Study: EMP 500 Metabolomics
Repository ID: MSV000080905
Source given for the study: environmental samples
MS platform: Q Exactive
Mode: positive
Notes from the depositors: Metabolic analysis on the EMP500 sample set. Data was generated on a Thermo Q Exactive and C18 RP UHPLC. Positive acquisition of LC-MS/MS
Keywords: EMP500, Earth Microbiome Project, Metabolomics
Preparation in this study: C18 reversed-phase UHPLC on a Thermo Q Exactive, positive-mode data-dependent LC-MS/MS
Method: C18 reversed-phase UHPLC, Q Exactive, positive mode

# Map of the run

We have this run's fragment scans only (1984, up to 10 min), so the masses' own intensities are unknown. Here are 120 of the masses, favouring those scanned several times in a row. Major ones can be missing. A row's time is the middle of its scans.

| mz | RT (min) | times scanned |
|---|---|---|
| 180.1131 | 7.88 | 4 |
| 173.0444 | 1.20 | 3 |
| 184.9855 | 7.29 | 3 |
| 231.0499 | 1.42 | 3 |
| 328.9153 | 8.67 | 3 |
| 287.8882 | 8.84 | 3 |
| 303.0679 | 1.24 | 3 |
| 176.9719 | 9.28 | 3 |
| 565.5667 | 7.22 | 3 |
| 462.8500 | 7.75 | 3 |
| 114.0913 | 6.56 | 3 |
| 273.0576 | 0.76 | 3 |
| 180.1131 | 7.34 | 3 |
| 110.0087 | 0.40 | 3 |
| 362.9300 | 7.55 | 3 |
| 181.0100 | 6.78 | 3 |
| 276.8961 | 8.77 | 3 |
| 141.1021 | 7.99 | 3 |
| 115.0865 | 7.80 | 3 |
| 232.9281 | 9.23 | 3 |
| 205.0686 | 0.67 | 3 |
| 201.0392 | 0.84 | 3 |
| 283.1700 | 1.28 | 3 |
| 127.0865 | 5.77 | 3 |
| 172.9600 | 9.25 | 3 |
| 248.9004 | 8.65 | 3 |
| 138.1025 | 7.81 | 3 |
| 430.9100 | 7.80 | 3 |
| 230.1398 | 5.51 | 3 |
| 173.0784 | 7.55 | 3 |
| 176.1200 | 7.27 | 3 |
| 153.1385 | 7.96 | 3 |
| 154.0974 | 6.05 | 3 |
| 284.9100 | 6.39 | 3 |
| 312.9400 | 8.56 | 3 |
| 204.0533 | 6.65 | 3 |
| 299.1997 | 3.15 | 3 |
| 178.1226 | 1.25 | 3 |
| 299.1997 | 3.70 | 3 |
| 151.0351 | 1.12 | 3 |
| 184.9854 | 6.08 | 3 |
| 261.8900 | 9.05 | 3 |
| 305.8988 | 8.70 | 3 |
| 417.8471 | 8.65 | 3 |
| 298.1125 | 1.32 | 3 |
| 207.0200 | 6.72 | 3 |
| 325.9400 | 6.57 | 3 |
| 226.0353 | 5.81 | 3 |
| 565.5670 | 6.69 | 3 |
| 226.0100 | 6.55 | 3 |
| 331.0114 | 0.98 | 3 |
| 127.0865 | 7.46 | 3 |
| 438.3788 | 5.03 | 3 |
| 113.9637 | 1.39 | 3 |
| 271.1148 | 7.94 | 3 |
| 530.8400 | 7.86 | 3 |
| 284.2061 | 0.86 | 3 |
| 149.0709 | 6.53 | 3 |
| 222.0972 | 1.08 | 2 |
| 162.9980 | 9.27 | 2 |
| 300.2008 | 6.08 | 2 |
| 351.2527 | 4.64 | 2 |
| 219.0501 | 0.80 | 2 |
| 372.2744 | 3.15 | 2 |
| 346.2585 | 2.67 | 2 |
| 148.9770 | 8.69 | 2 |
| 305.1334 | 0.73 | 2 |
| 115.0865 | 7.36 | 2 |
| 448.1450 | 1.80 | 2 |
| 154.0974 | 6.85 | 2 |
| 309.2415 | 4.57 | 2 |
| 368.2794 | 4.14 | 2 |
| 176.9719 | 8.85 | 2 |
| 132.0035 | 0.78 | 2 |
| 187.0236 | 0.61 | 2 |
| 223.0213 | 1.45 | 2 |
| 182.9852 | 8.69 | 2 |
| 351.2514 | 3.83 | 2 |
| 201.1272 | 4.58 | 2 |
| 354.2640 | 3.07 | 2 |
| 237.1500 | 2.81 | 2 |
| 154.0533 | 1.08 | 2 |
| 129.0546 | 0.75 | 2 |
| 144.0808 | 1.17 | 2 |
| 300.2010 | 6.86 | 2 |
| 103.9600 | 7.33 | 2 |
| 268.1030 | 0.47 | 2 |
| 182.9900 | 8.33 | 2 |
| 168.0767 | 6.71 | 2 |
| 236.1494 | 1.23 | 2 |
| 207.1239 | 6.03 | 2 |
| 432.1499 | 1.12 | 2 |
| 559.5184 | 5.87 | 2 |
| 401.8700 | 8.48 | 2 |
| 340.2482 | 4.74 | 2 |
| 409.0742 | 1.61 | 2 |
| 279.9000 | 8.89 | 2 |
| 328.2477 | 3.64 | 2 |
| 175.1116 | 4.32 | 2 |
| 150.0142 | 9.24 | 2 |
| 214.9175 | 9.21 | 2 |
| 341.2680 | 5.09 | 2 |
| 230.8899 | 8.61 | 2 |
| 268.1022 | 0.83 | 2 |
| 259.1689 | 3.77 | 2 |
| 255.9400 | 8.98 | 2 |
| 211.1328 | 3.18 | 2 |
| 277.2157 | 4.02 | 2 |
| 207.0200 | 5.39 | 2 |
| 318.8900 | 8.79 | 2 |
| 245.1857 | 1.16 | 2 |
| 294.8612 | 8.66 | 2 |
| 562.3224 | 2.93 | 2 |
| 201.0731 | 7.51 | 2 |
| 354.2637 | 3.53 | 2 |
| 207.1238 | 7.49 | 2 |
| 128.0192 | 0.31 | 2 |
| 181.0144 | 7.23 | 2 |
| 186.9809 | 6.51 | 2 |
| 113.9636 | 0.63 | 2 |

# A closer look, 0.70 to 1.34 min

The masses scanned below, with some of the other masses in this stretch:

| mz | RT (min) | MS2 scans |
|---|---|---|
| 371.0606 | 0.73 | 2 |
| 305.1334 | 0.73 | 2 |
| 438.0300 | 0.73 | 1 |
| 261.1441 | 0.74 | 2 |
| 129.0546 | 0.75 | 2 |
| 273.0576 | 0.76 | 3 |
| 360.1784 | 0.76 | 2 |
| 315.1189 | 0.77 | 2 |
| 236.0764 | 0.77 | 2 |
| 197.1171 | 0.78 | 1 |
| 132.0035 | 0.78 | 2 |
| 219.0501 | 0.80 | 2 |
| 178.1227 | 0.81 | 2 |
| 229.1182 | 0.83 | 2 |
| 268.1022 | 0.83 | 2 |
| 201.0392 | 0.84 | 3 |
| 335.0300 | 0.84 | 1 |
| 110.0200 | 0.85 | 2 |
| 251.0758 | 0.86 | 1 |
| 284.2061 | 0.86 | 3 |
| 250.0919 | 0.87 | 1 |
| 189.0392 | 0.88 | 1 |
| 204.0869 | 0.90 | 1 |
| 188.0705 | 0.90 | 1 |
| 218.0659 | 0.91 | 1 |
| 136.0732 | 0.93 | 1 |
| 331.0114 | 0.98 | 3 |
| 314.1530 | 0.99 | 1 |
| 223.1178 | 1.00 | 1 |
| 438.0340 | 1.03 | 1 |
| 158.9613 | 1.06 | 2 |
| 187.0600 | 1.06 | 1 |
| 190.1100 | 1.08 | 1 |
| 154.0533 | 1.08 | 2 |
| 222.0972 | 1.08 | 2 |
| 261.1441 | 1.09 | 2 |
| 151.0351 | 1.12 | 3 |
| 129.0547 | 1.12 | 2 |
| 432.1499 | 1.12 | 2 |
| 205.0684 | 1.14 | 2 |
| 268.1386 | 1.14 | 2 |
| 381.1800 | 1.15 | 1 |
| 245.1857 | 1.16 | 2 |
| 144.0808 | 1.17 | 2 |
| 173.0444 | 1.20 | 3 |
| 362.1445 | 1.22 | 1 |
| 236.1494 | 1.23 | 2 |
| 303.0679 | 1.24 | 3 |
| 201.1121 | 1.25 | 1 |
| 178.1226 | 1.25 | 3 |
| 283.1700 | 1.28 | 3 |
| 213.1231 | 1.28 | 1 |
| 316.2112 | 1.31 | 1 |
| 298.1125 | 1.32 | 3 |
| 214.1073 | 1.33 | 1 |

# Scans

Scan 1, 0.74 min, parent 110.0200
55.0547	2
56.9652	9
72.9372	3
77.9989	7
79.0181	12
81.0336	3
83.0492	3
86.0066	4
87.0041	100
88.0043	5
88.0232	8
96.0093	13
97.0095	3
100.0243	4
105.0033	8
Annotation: Reads as inorganic or metal-containing ion. A better scan would help confirm this. (p = 0.89)

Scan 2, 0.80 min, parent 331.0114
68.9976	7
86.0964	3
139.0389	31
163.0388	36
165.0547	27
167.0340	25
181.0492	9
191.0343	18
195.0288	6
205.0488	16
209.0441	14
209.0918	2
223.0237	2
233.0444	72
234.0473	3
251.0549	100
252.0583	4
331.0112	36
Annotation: C12H11O9S+; most likely C12H10O9S as [M+H]+. No structure assigned. (p = 0.98). Likely class: Organic sulfuric acids and derivatives.
Chance of each structure for C12H10O9S [M+H]+: O=S(=O)(O)Oc1cc(O)c(-c2c(O)cc(O)cc2O)c(O)c1, p=41%; O=S(=O)(O)Oc1cc(O)cc(O)c1-c1c(O)cc(O)cc1O (in silico), p=8%; not listed, p=51%
Assigned peaks: 68.9976 C3HO2+; 139.0389 C7H7O3+; 163.0388 C9H7O3+; 165.0547 C9H9O3+; 167.0340 C8H7O4+; 181.0492 C9H9O4+; 191.0343 C10H7O4+; 195.0288 C9H7O5+; 205.0488 C11H9O4+; 209.0441 C10H9O5+; 233.0444 C12H9O5+; 251.0549 C12H11O6+; 331.0112 C12H11O9S+ (precursor)

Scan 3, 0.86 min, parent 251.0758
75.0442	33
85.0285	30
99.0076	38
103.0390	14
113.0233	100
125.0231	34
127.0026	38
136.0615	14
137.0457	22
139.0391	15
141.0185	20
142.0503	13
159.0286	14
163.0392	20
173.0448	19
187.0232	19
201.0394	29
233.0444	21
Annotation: C9H15O8+; most likely C9H14O8 as [M+H]+. No structure assigned. (p = 0.98).
Assigned peaks: 75.0442 C3H7O2+; 85.0285 C4H5O2+; 99.0076 C4H3O3+; 103.0390 C4H7O3+; 113.0233 C5H5O3+; 125.0231 C6H5O3+; 127.0026 C5H3O4+; 139.0391 C7H7O3+; 141.0185 C6H5O4+; 159.0286 C6H7O5+; 173.0448 C7H9O5+; 187.0232 C7H7O6+; 201.0394 C8H9O6+

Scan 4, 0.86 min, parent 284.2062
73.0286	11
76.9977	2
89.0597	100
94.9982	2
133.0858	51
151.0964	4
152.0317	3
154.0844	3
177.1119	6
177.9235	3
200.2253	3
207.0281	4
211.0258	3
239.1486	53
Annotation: C12H30NO6+; most likely C12H26O6 as [M+NH4]+. No structure assigned. (p = 0.91). Likely class: Organooxygen compounds.
Chance of each structure for C12H26O6 [M+NH4]+: 3,6,9,12,15-Pentaoxaheptadecan-1-ol, CCOCCOCCOCCOCCOCCO, p=54%; not listed, p=46%
Assigned peaks: 73.0286 C3H5O2+; 89.0597 C4H9O2+; 133.0858 C6H13O3+; 151.0964 C6H15O4+; 239.1486 C10H23O6+

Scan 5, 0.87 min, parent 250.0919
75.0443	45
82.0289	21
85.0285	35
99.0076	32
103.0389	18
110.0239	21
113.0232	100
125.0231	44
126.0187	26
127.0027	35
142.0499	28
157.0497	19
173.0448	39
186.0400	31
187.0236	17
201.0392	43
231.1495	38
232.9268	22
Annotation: Composition C9H16NO7+; not identified further. Another ion of the same compound would help confirm this. (p = 0.92).
Assigned peaks: 75.0443 C3H7O2+; 82.0289 C4H4NO+; 85.0285 C4H5O2+; 99.0076 C4H3O3+; 103.0389 C4H7O3+; 110.0239 C5H4NO2+; 113.0232 C5H5O3+; 125.0231 C6H5O3+; 126.0187 C5H4NO3+; 127.0027 C5H3O4+; 142.0499 C6H8NO3+; 157.0497 C7H9O4+; 173.0448 C7H9O5+; 186.0400 C7H8NO5+; 187.0236 C7H7O6+; 201.0392 C8H9O6+

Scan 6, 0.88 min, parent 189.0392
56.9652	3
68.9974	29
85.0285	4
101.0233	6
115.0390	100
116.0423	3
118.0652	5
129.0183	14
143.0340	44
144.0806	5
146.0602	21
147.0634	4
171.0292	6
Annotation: C7H9O6+; most likely C7H8O6 as [M+H]+. No structure assigned. (p = 0.88).
Assigned peaks: 68.9974 C3HO2+; 101.0233 C4H5O3+; 115.0390 C5H7O3+; 129.0183 C5H5O4+; 143.0340 C6H7O4+; 171.0292 C7H7O5+

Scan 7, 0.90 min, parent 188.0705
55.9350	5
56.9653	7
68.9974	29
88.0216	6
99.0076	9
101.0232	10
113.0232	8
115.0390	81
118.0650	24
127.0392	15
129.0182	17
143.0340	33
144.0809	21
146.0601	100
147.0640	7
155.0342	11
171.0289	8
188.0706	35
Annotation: Composition C11H10NO2+; not identified further. (p = 0.99).
Assigned peaks: 68.9974 C3HO2+; 118.0650 C8H8N+; 144.0809 C10H10N+; 146.0601 C9H8NO+; 188.0706 C11H10NO2+ (precursor)

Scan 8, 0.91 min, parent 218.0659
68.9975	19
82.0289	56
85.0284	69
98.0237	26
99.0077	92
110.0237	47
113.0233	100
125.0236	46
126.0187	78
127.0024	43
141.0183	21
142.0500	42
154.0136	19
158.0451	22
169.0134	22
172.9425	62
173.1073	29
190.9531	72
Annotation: C8H12NO6+; most likely C8H11NO6 as [M+H]+. No structure assigned. (p = 0.88).
Assigned peaks: 68.9975 C3HO2+; 82.0289 C4H4NO+; 85.0284 C4H5O2+; 98.0237 C4H4NO2+; 99.0077 C4H3O3+; 110.0237 C5H4NO2+; 113.0233 C5H5O3+; 125.0236 C6H5O3+; 126.0187 C5H4NO3+; 127.0024 C5H3O4+; 141.0183 C6H5O4+; 142.0500 C6H8NO3+; 154.0136 C6H4NO4+; 158.0451 C6H8NO4+; 169.0134 C7H5O5+

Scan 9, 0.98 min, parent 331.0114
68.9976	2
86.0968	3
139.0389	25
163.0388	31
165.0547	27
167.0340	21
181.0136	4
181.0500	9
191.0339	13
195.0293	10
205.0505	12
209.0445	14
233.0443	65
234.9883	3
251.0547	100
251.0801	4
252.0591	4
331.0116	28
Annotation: C12H11O9S+; most likely C12H10O9S as [M+H]+. No structure assigned. (p = 0.98). Likely class: Organic sulfuric acids and derivatives.
Chance of each structure for C12H10O9S [M+H]+: O=S(=O)(O)Oc1cc(O)c(-c2c(O)cc(O)cc2O)c(O)c1, p=41%; O=S(=O)(O)Oc1cc(O)cc(O)c1-c1c(O)cc(O)cc1O (in silico), p=8%; not listed, p=51%
Assigned peaks: 139.0389 C7H7O3+; 163.0388 C9H7O3+; 165.0547 C9H9O3+; 167.0340 C8H7O4+; 181.0136 C8H5O5+; 181.0500 C9H9O4+; 191.0339 C10H7O4+; 195.0293 C9H7O5+; 205.0505 C11H9O4+; 209.0445 C10H9O5+; 233.0443 C12H9O5+; 251.0547 C12H11O6+; 331.0116 C12H11O9S+ (precursor)

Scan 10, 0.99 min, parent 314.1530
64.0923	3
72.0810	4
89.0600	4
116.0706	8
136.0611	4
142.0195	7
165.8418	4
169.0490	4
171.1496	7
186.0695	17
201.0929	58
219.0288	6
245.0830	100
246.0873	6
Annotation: Ranked ion formulas (unconfirmed): C14H24N3O3S+, score 0.62. The first would be C14H23N3O3S as [M+H]+. If C14H24N3O3S+: fragments: 186.0695 C7H12N3OS+, 171.1496 C9H19N2O+, 116.0706 C5H10NO2+, 72.0810 C4H10N+.

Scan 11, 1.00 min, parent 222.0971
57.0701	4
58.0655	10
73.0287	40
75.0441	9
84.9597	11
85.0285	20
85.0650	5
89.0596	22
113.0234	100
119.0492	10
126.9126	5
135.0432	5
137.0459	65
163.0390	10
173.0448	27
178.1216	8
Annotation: C8H16NO6+; most likely C8H12O6 as [M+NH4]+. No structure assigned. (p = 0.96).
Assigned peaks: 57.0701 C4H9+; 73.0287 C3H5O2+; 75.0441 C3H7O2+; 85.0285 C4H5O2+; 85.0650 C5H9O+; 89.0596 C4H9O2+; 113.0234 C5H5O3+; 173.0448 C7H9O5+

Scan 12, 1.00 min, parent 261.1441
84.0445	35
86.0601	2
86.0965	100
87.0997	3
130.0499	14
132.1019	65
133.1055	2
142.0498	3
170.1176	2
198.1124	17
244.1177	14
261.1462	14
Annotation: gamma-Glutamylleucine, C11H20N2O5, [M+H]+, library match (level 2). SMILES CC(C)CC(NC(=O)CCC(N)C(=O)O)C(=O)O Isomers are not excluded. Compound class: Carboxylic acids and derivatives.
Assigned peaks: 84.0445 C4H6NO+; 86.0601 C4H8NO+; 86.0965 C5H12N+; 130.0499 C5H8NO3+; 132.1019 C6H14NO2+; 142.0498 C6H8NO3+; 170.1176 C9H16NO2+; 198.1124 C10H16NO3+; 244.1177 C11H18NO5+; 261.1462 C11H21N2O5+ (precursor)

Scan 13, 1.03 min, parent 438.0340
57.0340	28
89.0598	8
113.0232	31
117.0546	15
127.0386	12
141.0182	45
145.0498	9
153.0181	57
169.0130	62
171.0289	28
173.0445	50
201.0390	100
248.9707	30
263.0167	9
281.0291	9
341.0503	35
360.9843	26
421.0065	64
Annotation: Ranked ion formulas (unconfirmed): C14H18NO11P2+, score 0.13. Low-mass fragments fit 117.0546 C5H9O3+, 113.0232 C5H5O3+, 89.0598 C4H9O2+, 57.0340 C3H5O+.

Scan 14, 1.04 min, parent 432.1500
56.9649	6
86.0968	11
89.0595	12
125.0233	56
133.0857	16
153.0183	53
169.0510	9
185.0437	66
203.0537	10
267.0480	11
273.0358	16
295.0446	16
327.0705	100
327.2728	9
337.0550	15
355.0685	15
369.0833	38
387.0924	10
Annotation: Ion formula probably C18H26NO11+. (p = 0.51).
Assigned peaks: 86.0968 C5H12N+; 89.0595 C4H9O2+; 125.0233 C6H5O3+; 133.0857 C6H13O3+; 153.0183 C7H5O4+; 185.0437 C8H9O5+; 327.0705 C14H15O9+; 337.0550 C15H13O9+; 369.0833 C16H17O10+; 387.0924 C16H19O11+

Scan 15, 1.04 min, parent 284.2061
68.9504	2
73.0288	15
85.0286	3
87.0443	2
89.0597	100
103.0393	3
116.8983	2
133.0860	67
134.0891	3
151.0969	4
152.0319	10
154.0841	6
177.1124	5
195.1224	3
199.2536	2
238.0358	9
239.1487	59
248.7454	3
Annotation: C12H30NO6+; most likely C12H26O6 as [M+NH4]+. No structure assigned. (p = 0.91).
Chance of each structure for C12H26O6 [M+NH4]+: 3,6,9,12,15-Pentaoxaheptadecan-1-ol, CCOCCOCCOCCOCCOCCO, p=54%; not listed, p=46%
Assigned peaks: 73.0288 C3H5O2+; 89.0597 C4H9O2+; 133.0860 C6H13O3+; 239.1487 C10H23O6+

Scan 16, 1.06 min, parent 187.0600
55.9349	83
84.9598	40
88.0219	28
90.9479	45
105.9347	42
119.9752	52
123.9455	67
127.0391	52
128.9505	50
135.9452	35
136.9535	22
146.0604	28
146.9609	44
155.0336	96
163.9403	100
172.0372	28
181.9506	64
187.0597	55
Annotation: C8H11O5+; most likely C8H10O5 as [M+H]+. No structure assigned. Some main peaks are unassigned, so the spectrum may be mixed.

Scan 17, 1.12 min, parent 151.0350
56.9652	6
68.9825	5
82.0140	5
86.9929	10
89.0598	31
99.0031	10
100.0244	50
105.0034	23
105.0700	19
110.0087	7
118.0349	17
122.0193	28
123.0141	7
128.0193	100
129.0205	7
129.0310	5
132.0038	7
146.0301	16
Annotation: Reads as magnesium adduct ion (MgC5H7N2O2+). (p = 0.79)

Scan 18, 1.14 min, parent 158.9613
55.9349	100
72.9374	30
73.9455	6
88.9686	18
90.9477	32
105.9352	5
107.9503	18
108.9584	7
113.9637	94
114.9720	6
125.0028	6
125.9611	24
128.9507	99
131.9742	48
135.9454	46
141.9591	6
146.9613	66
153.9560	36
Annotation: Reads as salt cluster ion. (p = 0.80)

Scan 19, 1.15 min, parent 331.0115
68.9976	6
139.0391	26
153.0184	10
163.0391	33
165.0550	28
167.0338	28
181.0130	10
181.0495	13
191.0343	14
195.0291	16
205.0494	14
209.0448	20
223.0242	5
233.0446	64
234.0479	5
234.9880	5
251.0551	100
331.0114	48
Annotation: C12H11O9S+; most likely C12H10O9S as [M+H]+. No structure assigned. (p = 0.96).
Chance of each structure for C12H10O9S [M+H]+: O=S(=O)(O)Oc1cc(O)c(-c2c(O)cc(O)cc2O)c(O)c1, p=41%; O=S(=O)(O)Oc1cc(O)cc(O)c1-c1c(O)cc(O)cc1O (in silico), p=8%; not listed, p=51%
Assigned peaks: 68.9976 C3HO2+; 139.0391 C7H7O3+; 153.0184 C7H5O4+; 163.0391 C9H7O3+; 165.0550 C9H9O3+; 167.0338 C8H7O4+; 181.0130 C8H5O5+; 181.0495 C9H9O4+; 191.0343 C10H7O4+; 195.0291 C9H7O5+; 205.0494 C11H9O4+; 209.0448 C10H9O5+; 223.0242 C10H7O6+; 233.0446 C12H9O5+; 251.0551 C12H11O6+; 331.0114 C12H11O9S+ (precursor)

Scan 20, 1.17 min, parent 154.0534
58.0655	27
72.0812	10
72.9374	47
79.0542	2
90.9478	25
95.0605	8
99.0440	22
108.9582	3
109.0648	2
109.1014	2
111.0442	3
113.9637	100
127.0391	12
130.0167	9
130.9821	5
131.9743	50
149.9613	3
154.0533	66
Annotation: Low-mass fragments fit 72.0812 C4H10N+, 58.0655 C3H8N+.

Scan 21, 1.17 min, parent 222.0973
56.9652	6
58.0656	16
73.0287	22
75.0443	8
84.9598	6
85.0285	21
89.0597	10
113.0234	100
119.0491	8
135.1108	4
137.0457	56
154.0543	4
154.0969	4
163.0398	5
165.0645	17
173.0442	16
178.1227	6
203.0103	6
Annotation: C8H16NO6+; most likely C8H12O6 as [M+NH4]+. No structure assigned. (p = 0.95).
Assigned peaks: 73.0287 C3H5O2+; 75.0443 C3H7O2+; 85.0285 C4H5O2+; 89.0597 C4H9O2+; 113.0234 C5H5O3+; 173.0442 C7H9O5+

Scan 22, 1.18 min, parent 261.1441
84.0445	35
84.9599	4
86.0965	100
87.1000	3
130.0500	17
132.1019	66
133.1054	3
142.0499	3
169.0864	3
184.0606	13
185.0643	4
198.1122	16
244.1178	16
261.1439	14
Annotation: gamma-Glutamylleucine, C11H20N2O5, [M+H]+, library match (level 2). SMILES O=C(CCC(N)C(=O)O)NC(CC(C)C)C(=O)O Stereochemistry is not determined.
Assigned peaks: 84.0445 C4H6NO+; 86.0965 C5H12N+; 130.0500 C5H8NO3+; 132.1019 C6H14NO2+; 142.0499 C6H8NO3+; 169.0864 C9H13O3+; 198.1122 C10H16NO3+; 244.1178 C11H18NO5+; 261.1439 C11H21N2O5+ (precursor)

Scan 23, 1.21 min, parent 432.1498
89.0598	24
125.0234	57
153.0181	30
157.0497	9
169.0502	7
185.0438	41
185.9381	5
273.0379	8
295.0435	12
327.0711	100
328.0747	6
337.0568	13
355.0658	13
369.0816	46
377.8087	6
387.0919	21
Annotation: Ion formula probably C18H26NO11+. (p = 0.51).
Assigned peaks: 89.0598 C4H9O2+; 125.0234 C6H5O3+; 153.0181 C7H5O4+; 157.0497 C7H9O4+; 169.0502 C8H9O4+; 185.0438 C8H9O5+; 327.0711 C14H15O9+; 337.0568 C15H13O9+; 355.0658 C15H15O10+; 369.0816 C16H17O10+; 387.0919 C16H19O11+

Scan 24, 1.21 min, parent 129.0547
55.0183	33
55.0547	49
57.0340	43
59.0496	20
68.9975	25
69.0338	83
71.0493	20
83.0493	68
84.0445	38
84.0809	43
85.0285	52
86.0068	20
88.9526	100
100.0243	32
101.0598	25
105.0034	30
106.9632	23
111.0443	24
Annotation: Mass differences fit CO to 101.0598, CH2O2 to 83.0493, C2H4O2 to 69.0338, C2H2O3 to 55.0547. Low-mass fragments fit 111.0443 C6H7O2+, 101.0598 C5H9O2+, 85.0285 C4H5O2+, 84.0445 C4H6NO+, 83.0493 C5H7O+, 71.0493 C4H7O+, 69.0338 C4H5O+, 59.0496 C3H7O+, 57.0340 C3H5O+, 55.0547 C4H7+, 55.0183 C3H3O+. Commonly read as 84.0445 (glutamate or glutamine fragment), though other structures fit.

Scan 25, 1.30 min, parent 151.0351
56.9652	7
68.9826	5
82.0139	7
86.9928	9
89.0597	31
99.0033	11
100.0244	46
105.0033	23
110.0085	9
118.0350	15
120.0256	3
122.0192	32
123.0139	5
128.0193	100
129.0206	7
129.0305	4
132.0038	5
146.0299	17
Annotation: Reads as magnesium adduct ion (MgC5H7N2O2+). (p = 0.79)

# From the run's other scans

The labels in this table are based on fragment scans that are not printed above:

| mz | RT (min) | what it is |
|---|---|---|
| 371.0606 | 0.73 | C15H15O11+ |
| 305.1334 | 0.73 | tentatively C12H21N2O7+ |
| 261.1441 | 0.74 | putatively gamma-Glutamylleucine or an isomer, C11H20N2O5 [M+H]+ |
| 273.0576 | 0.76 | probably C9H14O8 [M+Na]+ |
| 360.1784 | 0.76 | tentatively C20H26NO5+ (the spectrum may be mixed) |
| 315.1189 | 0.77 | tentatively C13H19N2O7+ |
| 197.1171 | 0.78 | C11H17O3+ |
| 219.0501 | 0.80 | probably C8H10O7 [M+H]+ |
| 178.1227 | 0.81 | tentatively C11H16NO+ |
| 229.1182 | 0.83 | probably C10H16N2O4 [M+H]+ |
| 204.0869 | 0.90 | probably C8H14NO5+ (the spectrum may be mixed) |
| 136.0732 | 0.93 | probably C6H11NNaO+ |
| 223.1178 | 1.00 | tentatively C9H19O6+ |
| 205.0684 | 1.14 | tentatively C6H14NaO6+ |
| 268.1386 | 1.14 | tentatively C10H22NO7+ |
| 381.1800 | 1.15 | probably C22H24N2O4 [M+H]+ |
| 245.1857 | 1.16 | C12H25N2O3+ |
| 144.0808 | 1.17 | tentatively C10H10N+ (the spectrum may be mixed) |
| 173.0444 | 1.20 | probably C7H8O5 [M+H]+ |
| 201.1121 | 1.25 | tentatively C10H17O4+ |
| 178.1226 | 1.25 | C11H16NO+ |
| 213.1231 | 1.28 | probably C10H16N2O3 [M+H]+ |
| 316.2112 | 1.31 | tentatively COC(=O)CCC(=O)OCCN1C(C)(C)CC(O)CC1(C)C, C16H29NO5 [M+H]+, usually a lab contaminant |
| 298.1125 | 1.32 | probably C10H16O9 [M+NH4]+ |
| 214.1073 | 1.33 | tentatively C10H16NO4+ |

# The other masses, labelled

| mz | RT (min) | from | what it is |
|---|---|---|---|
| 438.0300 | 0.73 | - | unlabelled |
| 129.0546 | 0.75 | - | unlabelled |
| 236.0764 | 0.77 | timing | probably [M+NH4]+ of the molecule that gives 219.0501 (C8H10O7) |
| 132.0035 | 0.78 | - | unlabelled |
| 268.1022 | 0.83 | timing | probably [M+NH4]+ of the molecule that gives 251.0758 (C9H14O8) |
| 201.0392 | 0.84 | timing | probably [M+H-NH3]+ of the molecule that gives 218.0659 (C8H11NO6) |
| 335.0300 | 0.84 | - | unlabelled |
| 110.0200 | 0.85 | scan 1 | probably an inorganic or metal-containing ion |
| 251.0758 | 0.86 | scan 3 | probably C9H14O8 [M+H]+ |
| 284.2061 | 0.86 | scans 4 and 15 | probably C12H26O6 [M+NH4]+ |
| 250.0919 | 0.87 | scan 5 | probably C9H16NO7+ |
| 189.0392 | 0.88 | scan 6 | probably C7H8O6 [M+H]+ |
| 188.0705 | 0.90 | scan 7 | C11H10NO2+ |
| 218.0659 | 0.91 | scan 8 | probably C8H11NO6 [M+H]+ |
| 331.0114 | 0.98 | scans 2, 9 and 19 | probably C12H10O9S [M+H]+ |
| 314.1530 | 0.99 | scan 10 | unlabelled |
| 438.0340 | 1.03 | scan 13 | unlabelled |
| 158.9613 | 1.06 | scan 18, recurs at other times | probably a salt cluster ion (perhaps background, or a peak's tail) |
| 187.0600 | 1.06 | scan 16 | probably C8H10O5 [M+H]+ (the spectrum may be mixed) |
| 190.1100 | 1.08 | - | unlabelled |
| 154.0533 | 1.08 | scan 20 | unlabelled |
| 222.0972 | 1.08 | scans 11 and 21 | probably C8H12O6 [M+NH4]+ |
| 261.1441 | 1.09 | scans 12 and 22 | putatively gamma-Glutamylleucine or an isomer, C11H20N2O5 [M+H]+ |
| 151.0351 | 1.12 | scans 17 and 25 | probably a magnesium adduct ion |
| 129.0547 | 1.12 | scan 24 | unlabelled |
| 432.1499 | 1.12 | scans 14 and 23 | tentatively C18H26NO11+ |
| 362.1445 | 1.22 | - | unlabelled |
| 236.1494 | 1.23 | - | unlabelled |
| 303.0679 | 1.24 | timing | probably [M+Na]+ of the molecule that gives 298.1125 (C10H16O9) |
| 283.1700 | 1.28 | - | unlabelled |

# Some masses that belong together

- At 0.80 min, 2 masses probably come from one molecule, C8H10O7: 219.0501 [M+H]+ and 236.0764 [M+NH4]+.
- At 0.86 min, 2 masses probably come from one molecule, C9H14O8: 251.0758 [M+H]+ and 268.1022 [M+NH4]+.
- At 0.91 min, 2 masses probably come from one molecule, C8H11NO6: 218.0659 [M+H]+ and 201.0392 [M+H-NH3]+.
- At 1.32 min, 2 masses probably come from one molecule, C10H16O9: 298.1125 [M+NH4]+ and 303.0679 [M+Na]+.